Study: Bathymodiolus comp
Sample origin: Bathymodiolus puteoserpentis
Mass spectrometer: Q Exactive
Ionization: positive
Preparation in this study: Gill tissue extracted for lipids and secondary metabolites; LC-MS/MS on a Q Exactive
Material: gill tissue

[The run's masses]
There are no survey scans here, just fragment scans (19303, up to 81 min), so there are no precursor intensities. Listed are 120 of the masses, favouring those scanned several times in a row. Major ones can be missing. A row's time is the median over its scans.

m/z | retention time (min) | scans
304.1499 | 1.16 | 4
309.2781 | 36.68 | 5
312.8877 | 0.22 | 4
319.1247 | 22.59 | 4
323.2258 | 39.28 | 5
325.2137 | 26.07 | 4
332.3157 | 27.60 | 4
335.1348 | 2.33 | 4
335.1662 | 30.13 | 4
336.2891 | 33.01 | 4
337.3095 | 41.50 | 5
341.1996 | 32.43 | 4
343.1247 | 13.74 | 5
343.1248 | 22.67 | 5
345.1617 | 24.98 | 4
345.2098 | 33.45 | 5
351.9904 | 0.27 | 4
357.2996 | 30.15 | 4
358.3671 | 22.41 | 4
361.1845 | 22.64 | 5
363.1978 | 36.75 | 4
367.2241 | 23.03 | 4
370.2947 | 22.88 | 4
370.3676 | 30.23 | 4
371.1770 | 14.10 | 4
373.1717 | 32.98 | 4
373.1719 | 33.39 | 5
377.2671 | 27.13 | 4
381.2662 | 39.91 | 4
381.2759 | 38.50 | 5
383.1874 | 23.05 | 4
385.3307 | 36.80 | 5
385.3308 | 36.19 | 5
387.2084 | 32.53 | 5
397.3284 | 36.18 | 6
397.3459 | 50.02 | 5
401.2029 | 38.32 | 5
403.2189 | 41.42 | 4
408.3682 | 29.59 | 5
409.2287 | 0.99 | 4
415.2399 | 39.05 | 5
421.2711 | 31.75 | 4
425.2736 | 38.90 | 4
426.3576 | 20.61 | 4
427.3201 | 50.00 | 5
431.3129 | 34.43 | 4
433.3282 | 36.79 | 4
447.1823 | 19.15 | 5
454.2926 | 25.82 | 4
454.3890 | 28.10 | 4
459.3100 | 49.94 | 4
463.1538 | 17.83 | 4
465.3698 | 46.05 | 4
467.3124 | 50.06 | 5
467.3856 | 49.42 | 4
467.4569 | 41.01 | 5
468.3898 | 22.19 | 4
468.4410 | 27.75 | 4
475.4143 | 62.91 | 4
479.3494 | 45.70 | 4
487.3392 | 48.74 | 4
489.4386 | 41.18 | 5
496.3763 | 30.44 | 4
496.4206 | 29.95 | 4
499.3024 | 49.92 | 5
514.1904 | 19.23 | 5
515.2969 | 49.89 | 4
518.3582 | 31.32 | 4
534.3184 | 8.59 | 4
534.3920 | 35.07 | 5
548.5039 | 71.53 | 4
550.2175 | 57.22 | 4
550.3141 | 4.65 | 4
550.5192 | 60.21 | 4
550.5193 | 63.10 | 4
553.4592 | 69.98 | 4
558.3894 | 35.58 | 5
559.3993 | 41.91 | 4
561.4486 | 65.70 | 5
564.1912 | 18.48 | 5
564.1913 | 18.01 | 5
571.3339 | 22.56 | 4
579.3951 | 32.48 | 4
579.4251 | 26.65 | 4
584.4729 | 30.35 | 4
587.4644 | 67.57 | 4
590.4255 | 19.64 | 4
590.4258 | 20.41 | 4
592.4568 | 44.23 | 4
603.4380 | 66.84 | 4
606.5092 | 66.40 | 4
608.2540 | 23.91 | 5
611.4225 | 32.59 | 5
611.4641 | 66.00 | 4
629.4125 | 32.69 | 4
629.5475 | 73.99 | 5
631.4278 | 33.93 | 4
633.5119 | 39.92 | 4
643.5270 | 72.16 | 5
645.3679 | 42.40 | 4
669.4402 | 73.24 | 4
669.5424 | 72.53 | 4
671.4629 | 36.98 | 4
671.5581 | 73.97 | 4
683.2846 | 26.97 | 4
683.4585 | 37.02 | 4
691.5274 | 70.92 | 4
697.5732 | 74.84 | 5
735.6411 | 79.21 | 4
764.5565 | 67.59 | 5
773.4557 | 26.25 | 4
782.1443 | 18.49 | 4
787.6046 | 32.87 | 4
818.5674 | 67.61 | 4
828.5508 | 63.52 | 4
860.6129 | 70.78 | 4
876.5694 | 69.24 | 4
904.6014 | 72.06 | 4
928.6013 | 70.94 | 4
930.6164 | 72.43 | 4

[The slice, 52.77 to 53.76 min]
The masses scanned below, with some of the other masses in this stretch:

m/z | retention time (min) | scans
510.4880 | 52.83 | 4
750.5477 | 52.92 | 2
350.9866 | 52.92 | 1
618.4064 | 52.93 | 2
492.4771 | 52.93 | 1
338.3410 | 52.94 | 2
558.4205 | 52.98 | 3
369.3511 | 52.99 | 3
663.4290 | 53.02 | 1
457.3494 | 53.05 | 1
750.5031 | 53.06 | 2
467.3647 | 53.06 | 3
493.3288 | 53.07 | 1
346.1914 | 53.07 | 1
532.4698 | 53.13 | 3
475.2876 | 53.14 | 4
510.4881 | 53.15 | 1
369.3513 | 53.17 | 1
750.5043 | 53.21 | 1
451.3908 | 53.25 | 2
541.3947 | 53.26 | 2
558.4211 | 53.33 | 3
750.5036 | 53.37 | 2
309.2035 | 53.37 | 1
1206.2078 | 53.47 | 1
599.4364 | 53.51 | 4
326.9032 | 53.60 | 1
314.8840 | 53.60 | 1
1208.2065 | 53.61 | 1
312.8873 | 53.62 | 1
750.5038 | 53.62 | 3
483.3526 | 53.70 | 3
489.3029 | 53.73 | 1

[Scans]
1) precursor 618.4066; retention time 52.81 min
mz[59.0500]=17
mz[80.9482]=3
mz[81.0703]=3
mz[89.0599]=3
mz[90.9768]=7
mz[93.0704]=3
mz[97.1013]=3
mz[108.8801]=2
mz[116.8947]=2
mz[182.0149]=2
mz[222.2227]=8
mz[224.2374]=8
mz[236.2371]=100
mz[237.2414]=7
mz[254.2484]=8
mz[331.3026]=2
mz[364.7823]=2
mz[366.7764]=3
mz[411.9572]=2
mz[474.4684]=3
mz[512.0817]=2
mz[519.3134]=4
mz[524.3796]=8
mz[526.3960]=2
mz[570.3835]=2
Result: Tentative formulas, best first: C28H60NO13+ 0.19.

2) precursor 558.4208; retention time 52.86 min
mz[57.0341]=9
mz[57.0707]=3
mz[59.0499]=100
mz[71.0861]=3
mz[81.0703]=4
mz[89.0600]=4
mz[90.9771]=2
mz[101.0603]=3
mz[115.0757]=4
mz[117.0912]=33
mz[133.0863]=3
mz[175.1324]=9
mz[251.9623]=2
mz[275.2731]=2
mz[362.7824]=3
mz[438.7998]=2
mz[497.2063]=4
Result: [M+NH4]+ of C27H56O10; best candidate, uncertain: PPG (9), CC(O)COC(C)COC(C)COC(C)COC(C)COC(C)COC(C)COC(C)COC(C)CO.
Structure candidates for C27H56O10 [M+NH4]+, most likely first: PPG (9), CC(O)COC(C)COC(C)COC(C)COC(C)COC(C)COC(C)COC(C)COC(C)CO, p=0.57; not listed, p=0.43
Annotated peaks: 57.0341 C3H5O+; 59.0499 C3H7O+; 117.0912 C6H13O2+; 175.1324 C9H19O3+

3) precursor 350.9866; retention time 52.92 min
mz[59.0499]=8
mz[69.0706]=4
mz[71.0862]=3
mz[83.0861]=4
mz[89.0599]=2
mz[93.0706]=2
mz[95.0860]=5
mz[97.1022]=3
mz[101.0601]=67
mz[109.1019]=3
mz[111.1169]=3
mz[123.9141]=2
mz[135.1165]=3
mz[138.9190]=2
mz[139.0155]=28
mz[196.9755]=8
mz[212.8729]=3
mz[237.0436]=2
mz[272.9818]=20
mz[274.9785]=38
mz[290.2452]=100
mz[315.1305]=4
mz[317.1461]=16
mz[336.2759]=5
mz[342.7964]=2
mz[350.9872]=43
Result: By mass alone: 101.0601 C5H9O2+, 59.0499 C3H7O+.

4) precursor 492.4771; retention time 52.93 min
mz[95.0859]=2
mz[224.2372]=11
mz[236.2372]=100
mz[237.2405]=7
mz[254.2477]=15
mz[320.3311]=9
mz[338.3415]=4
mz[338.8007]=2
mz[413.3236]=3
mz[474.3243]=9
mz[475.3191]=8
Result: A weak lead: Cer 32:1;O2, C32H63NO3, [M+H-H2O]+.
Annotated peaks: 224.2372 C15H30N+; 236.2372 C16H30N+; 254.2477 C16H32NO+; 320.3311 C22H42N+; 338.3415 C22H44NO+

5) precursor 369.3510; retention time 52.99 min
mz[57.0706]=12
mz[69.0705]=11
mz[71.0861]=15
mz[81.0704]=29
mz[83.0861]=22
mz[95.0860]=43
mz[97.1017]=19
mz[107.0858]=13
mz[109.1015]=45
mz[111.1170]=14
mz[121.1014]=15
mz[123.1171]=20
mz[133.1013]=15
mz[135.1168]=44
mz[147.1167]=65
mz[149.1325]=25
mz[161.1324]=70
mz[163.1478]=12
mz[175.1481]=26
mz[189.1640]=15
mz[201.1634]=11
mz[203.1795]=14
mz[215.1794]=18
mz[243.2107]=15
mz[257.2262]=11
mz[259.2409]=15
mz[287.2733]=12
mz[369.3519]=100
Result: The ion is C27H45+. Likely class: Steroids and steroid derivatives.
Annotated peaks: 57.0706 C4H9+; 69.0705 C5H9+; 71.0861 C5H11+; 81.0704 C6H9+; 83.0861 C6H11+; 95.0860 C7H11+; 97.1017 C7H13+; 107.0858 C8H11+; 109.1015 C8H13+; 111.1170 C8H15+; 121.1014 C9H13+; 123.1171 C9H15+; 133.1013 C10H13+; 135.1168 C10H15+; 147.1167 C11H15+; 149.1325 C11H17+; 161.1324 C12H17+; 163.1478 C12H19+; 175.1481 C13H19+; 189.1640 C14H21+; 201.1634 C15H21+; 203.1795 C15H23+; 215.1794 C16H23+; 243.2107 C18H27+; 257.2262 C19H29+; 287.2733 C21H35+; 369.3519 C27H45+ (precursor)

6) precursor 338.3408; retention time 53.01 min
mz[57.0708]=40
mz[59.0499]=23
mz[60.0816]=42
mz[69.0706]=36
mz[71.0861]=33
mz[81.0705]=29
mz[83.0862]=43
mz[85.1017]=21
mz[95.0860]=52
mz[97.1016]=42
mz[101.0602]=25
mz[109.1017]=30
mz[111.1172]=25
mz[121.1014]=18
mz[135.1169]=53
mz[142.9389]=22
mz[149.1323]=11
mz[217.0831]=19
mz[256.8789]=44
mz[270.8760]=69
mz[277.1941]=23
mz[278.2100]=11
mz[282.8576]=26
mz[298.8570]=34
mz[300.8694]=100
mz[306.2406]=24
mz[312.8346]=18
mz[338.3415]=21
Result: The ion is C22H44NO+.
Annotated peaks: 57.0708 C4H9+; 59.0499 C3H7O+; 60.0816 C3H10N+; 69.0706 C5H9+; 71.0861 C5H11+; 81.0705 C6H9+; 83.0862 C6H11+; 85.1017 C6H13+; 95.0860 C7H11+; 97.1016 C7H13+; 109.1017 C8H13+; 111.1172 C8H15+; 121.1014 C9H13+; 135.1169 C10H15+; 149.1323 C11H17+; 338.3415 C22H44NO+ (precursor)

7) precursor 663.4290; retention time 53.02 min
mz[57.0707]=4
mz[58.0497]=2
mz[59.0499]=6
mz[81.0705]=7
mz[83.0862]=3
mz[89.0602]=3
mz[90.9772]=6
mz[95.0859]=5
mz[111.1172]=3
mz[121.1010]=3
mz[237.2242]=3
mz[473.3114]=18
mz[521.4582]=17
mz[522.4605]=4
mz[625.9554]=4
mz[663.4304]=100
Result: By mass alone: 121.1010 C9H13+, 111.1172 C8H15+, 95.0859 C7H11+, 89.0602 C4H9O2+, 83.0862 C6H11+, 81.0705 C6H9+. Tentative formulas, best first: C34H63O12+ 0.08.

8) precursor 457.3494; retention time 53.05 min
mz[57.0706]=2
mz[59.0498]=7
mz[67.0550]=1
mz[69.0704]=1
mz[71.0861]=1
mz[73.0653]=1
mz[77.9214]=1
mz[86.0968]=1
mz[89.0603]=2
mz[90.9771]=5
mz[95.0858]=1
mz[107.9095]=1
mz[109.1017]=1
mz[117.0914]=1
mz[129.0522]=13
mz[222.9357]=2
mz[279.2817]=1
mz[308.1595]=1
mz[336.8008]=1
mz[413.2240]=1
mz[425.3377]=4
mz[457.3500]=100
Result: By mass alone: 117.0914 C6H13O2+, 109.1017 C8H13+, 95.0858 C7H11+, 89.0603 C4H9O2+, 86.0968 C5H12N+, 73.0653 C4H9O+, 71.0861 C5H11+, 69.0704 C5H9+, 59.0498 C3H7O+.

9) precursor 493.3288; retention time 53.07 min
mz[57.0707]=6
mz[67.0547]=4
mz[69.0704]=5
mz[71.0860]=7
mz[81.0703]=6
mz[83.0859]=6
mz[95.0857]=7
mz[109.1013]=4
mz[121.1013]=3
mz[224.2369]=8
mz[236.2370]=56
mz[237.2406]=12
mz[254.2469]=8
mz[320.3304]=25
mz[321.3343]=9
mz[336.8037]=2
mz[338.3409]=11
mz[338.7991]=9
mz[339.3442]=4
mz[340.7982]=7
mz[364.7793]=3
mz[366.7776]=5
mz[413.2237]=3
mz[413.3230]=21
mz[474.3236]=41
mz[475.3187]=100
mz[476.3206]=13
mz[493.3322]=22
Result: Mass differences fit H2O to 475.3187. By mass alone: 95.0857 C7H11+, 83.0859 C6H11+, 81.0703 C6H9+, 71.0860 C5H11+.

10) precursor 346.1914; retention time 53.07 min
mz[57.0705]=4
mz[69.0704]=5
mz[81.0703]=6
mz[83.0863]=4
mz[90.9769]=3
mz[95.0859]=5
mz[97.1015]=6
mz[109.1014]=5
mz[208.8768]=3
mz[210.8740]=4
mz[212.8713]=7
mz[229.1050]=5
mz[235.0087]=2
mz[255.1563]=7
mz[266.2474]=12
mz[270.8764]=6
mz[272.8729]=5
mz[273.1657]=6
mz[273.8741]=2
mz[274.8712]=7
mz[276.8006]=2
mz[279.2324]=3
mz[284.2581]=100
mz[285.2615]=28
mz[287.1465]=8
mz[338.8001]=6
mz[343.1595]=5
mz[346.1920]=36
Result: By mass alone: 109.1014 C8H13+, 97.1015 C7H13+, 95.0859 C7H11+, 81.0703 C6H9+.

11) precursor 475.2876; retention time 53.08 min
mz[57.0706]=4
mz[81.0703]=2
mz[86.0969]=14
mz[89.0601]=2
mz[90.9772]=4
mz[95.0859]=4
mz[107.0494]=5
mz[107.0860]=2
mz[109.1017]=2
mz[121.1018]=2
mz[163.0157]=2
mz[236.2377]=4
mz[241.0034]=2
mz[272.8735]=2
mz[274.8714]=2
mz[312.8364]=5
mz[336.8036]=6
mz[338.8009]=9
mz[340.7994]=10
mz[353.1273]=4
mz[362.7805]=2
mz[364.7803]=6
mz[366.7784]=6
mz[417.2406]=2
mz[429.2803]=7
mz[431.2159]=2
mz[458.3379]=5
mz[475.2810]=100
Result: By mass alone: 121.1018 C9H13+, 109.1017 C8H13+, 107.0860 C8H11+, 107.0494 C7H7O+, 95.0859 C7H11+, 89.0601 C4H9O2+, 86.0969 C5H12N+, 81.0703 C6H9+, 57.0706 C4H9+.

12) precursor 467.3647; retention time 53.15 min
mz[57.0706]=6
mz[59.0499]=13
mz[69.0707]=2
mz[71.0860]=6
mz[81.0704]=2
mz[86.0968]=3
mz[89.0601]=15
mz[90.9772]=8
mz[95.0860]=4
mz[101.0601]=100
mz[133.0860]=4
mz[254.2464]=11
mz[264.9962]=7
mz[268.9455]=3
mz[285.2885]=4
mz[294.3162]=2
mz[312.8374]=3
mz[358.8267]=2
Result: By mass alone: 101.0601 C5H9O2+, 89.0601 C4H9O2+, 71.0860 C5H11+, 57.0706 C4H9+. Tentative formulas, best first: C28H52O3P+ 0.26.

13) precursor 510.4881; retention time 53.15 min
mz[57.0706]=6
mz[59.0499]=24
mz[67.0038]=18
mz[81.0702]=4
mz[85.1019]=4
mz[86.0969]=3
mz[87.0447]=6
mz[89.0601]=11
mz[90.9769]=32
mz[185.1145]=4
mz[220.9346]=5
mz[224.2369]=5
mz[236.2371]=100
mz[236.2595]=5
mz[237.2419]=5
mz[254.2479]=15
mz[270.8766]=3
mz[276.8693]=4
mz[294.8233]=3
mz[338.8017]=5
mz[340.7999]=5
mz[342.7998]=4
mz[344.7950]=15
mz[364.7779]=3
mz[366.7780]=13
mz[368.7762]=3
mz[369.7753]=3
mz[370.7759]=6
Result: A weak lead: Cer 32:1;O2, C32H63NO3, [M+H]+.
Annotated peaks: 57.0706 C4H9+; 59.0499 C3H7O+; 87.0447 C4H7O2+; 224.2369 C15H30N+; 236.2371 C16H30N+; 254.2479 C16H32NO+

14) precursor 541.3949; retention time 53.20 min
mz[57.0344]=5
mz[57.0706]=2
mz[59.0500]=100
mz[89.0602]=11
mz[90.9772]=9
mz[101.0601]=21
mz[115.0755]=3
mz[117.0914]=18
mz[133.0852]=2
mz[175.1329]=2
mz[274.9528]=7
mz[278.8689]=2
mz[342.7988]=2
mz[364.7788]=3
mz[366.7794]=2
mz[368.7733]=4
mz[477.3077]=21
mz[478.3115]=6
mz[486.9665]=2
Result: [M+H]+ of C27H56O10; best candidate, uncertain: PPG (9), CC(O)COC(C)COC(C)COC(C)COC(C)COC(C)COC(C)COC(C)COC(C)CO.
Structure candidates for C27H56O10 [M+H]+, most likely first: PPG (9), CC(O)COC(C)COC(C)COC(C)COC(C)COC(C)COC(C)COC(C)COC(C)CO, p=0.61; not listed, p=0.39
Annotated peaks: 57.0344 C3H5O+; 59.0500 C3H7O+; 89.0602 C4H9O2+; 101.0601 C5H9O2+; 117.0914 C6H13O2+

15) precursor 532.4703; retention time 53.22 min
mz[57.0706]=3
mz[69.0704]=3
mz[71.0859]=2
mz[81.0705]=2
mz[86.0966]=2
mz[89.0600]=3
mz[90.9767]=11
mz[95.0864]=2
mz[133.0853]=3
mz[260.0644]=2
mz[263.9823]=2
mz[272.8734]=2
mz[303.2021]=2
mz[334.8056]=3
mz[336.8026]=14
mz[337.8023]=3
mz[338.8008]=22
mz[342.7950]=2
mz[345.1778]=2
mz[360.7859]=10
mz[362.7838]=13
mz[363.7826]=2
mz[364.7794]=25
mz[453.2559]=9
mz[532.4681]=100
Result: Comes out with scan 13, and together they fit one molecule, C32H63NO3, as [M+H]+ there and [M+Na]+ here. Without that clue: By mass alone: 89.0600 C4H9O2+, 86.0966 C5H12N+, 81.0705 C6H9+, 71.0859 C5H11+, 69.0704 C5H9+, 57.0706 C4H9+.

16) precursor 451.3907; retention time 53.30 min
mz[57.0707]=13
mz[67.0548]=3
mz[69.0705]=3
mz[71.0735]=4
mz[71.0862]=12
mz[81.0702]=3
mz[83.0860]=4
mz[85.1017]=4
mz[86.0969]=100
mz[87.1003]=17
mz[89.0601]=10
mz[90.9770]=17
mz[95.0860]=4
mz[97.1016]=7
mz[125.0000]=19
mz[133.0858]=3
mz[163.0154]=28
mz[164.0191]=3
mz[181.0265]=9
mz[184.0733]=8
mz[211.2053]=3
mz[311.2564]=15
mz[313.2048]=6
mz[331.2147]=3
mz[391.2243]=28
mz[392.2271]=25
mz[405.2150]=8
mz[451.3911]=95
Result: By mass alone: 97.1016 C7H13+, 89.0601 C4H9O2+, 86.0969 C5H12N+, 71.0862 C5H11+.

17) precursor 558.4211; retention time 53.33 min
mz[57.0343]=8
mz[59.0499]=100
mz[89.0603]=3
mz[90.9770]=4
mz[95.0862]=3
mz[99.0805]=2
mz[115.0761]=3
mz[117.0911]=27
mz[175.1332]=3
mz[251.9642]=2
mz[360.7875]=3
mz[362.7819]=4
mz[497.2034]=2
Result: [M+NH4]+ of C27H56O10; best candidate, uncertain: PPG (9), CC(O)COC(C)COC(C)COC(C)COC(C)COC(C)COC(C)COC(C)COC(C)CO. Likely class: Organooxygen compounds.
Structure candidates for C27H56O10 [M+NH4]+, most likely first: PPG (9), CC(O)COC(C)COC(C)COC(C)COC(C)COC(C)COC(C)COC(C)COC(C)CO, p=0.58; not listed, p=0.42
Annotated peaks: 57.0343 C3H5O+; 59.0499 C3H7O+; 117.0911 C6H13O2+

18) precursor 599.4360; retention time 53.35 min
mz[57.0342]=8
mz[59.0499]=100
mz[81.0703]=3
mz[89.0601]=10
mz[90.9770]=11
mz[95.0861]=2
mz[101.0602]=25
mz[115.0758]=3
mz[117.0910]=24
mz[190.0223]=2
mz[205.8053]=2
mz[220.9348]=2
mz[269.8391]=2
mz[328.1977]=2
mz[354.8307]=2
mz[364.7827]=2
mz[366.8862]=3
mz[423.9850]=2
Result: Tentatively CC(O)COC(C)COC(C)COC(C)COC(C)COCC(C)OCC(C)OCC(C)OCC(C)OCC(C)O or a related isomer (C30H62O11, [M+H]+).
Annotated peaks: 57.0342 C3H5O+; 59.0499 C3H7O+; 89.0601 C4H9O2+; 101.0602 C5H9O2+; 117.0910 C6H13O2+

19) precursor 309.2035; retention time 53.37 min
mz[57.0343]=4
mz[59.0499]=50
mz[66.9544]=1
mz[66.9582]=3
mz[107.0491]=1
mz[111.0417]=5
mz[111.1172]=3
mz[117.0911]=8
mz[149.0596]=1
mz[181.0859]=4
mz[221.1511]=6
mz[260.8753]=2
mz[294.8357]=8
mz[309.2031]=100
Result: Tentatively 2,2,4-Trimethyl-1,3-pentadienol diisobutyrate, CC(C)C(=O)OCC(C)(C)C(OC(=O)C(C)C)C(C)C or a related isomer (C16H30O4, [M+Na]+).
Structure candidates for C16H30O4 [M+Na]+, most likely first: 2,2,4-Trimethyl-1,3-pentadienol diisobutyrate, CC(C)C(=O)OCC(C)(C)C(OC(=O)C(C)C)C(C)C, p=0.30; not listed, p=0.70
Annotated peaks: 57.0343 C3H5O+; 59.0499 C3H7O+; 111.0417 C4H8NaO2+; 111.1172 C8H15+; 117.0911 C6H13O2+; 221.1511 C12H22NaO2+; 309.2031 C16H30NaO4+ (precursor)

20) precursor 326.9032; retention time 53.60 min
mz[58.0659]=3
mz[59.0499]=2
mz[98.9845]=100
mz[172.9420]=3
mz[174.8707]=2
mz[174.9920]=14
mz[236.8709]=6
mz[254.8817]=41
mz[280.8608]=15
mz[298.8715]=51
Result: Reads as inorganic or metal-containing ion.

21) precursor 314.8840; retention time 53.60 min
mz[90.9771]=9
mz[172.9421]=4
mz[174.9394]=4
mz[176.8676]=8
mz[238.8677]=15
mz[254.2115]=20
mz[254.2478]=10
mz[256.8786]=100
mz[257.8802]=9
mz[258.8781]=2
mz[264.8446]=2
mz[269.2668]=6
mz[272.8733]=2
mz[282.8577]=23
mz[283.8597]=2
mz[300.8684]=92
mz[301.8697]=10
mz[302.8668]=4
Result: Reads as inorganic or metal-containing ion.

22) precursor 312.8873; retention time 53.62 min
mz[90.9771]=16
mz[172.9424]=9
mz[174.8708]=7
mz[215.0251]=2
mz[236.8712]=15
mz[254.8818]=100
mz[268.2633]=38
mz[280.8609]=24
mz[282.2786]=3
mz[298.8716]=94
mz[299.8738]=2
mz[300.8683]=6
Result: Reads as inorganic or metal-containing ion.

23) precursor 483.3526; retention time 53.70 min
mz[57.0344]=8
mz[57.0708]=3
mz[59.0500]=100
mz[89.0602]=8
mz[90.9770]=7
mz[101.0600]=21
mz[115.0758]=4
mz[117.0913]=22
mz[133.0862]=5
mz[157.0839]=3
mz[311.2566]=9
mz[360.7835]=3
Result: Likely PPG (8), CC(O)COC(C)COC(C)COC(C)COC(C)COC(C)COC(C)COC(C)CO or a close isomer (C24H50O9, [M+H]+). Likely class: Organooxygen compounds.
Structure candidates for C24H50O9 [M+H]+, most likely first: PPG (8), CC(O)COC(C)COC(C)COC(C)COC(C)COC(C)COC(C)COC(C)CO, p=0.21; CC(O)COC(C)COC(C)COC(C)COCC(C)OCC(C)OCC(C)OCC(C)O, p=0.13; not listed, p=0.66
Annotated peaks: 57.0344 C3H5O+; 59.0500 C3H7O+; 89.0602 C4H9O2+; 101.0600 C5H9O2+; 117.0913 C6H13O2+; 133.0862 C6H13O3+

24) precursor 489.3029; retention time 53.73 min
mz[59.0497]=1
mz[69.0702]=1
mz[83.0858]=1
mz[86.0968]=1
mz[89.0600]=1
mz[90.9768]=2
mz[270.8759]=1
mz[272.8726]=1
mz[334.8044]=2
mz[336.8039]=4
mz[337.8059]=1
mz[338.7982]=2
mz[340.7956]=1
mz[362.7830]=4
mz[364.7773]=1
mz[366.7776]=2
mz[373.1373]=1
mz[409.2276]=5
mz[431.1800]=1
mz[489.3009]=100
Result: By mass alone: 89.0600 C4H9O2+, 86.0968 C5H12N+, 83.0858 C6H11+, 69.0702 C5H9+, 59.0497 C3H7O+.

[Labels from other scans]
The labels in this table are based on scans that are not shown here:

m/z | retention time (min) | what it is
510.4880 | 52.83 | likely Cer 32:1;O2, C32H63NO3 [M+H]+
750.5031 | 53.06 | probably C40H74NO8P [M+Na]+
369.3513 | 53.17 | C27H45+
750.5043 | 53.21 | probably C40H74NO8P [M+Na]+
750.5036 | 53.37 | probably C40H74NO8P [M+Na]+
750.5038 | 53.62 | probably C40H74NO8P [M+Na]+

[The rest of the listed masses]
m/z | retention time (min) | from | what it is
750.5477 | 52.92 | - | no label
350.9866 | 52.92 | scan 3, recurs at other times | no label (perhaps background, or a peak's tail)
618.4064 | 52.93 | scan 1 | no label
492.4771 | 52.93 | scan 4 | tentatively Cer 32:1;O2, C32H63NO3 [M+H-H2O]+
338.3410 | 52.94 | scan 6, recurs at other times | C22H44NO+ (perhaps background, or a peak's tail)
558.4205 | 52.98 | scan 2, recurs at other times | tentatively PPG (9), C27H56O10 [M+NH4]+, usually a lab contaminant (perhaps background, or a peak's tail)
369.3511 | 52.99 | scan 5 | C27H45+
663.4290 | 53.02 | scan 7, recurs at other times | no label (perhaps background, or a peak's tail)
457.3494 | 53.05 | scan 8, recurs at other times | no label (perhaps background, or a peak's tail)
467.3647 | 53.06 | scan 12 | no label
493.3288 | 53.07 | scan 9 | no label
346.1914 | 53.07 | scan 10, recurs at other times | no label (perhaps background, or a peak's tail)
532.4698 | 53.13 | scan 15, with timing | probably [M+Na]+ of the molecule that gives 510.4881 (tentatively Cer 32:1;O2)
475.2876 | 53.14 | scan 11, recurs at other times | no label (perhaps background, or a peak's tail)
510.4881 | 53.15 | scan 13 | tentatively Cer 32:1;O2, C32H63NO3 [M+H]+
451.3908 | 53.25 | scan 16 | no label
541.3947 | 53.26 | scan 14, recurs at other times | tentatively PPG (9), C27H56O10 [M+H]+, usually a lab contaminant (perhaps background, or a peak's tail)
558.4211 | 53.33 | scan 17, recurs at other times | tentatively PPG (9), C27H56O10 [M+NH4]+, usually a lab contaminant (perhaps background, or a peak's tail)
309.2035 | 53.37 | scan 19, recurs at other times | tentatively 2,2,4-Trimethyl-1,3-pentadienol diisobutyrate or an isomer, C16H30O4 [M+Na]+, usually a lab contaminant (perhaps background, or a peak's tail)
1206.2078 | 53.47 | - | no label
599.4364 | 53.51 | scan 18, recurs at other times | tentatively CC(O)COC(C)COC(C)COC(C)COC(C)COCC(C)OCC(C)OCC(C)OCC(C)OCC(C)O or an isomer, C30H62O11 [M+H]+, usually a lab contaminant (perhaps background, or a peak's tail)
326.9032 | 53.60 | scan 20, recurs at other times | probably an inorganic or metal-containing ion (perhaps background, or a peak's tail)
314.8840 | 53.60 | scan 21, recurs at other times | probably an inorganic or metal-containing ion (perhaps background, or a peak's tail)
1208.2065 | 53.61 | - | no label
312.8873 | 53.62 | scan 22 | probably an inorganic or metal-containing ion
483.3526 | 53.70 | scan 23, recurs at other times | likely PPG (8) or an isomer, C24H50O9 [M+H]+, usually a lab contaminant (perhaps background, or a peak's tail)
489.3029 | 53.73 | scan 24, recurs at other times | no label (perhaps background, or a peak's tail)

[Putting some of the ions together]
- At 53.15 min, 2 masses probably come from one molecule, tentatively Cer 32:1;O2 (C32H63NO3): 510.4881 [M+H]+ and 532.4698 [M+Na]+.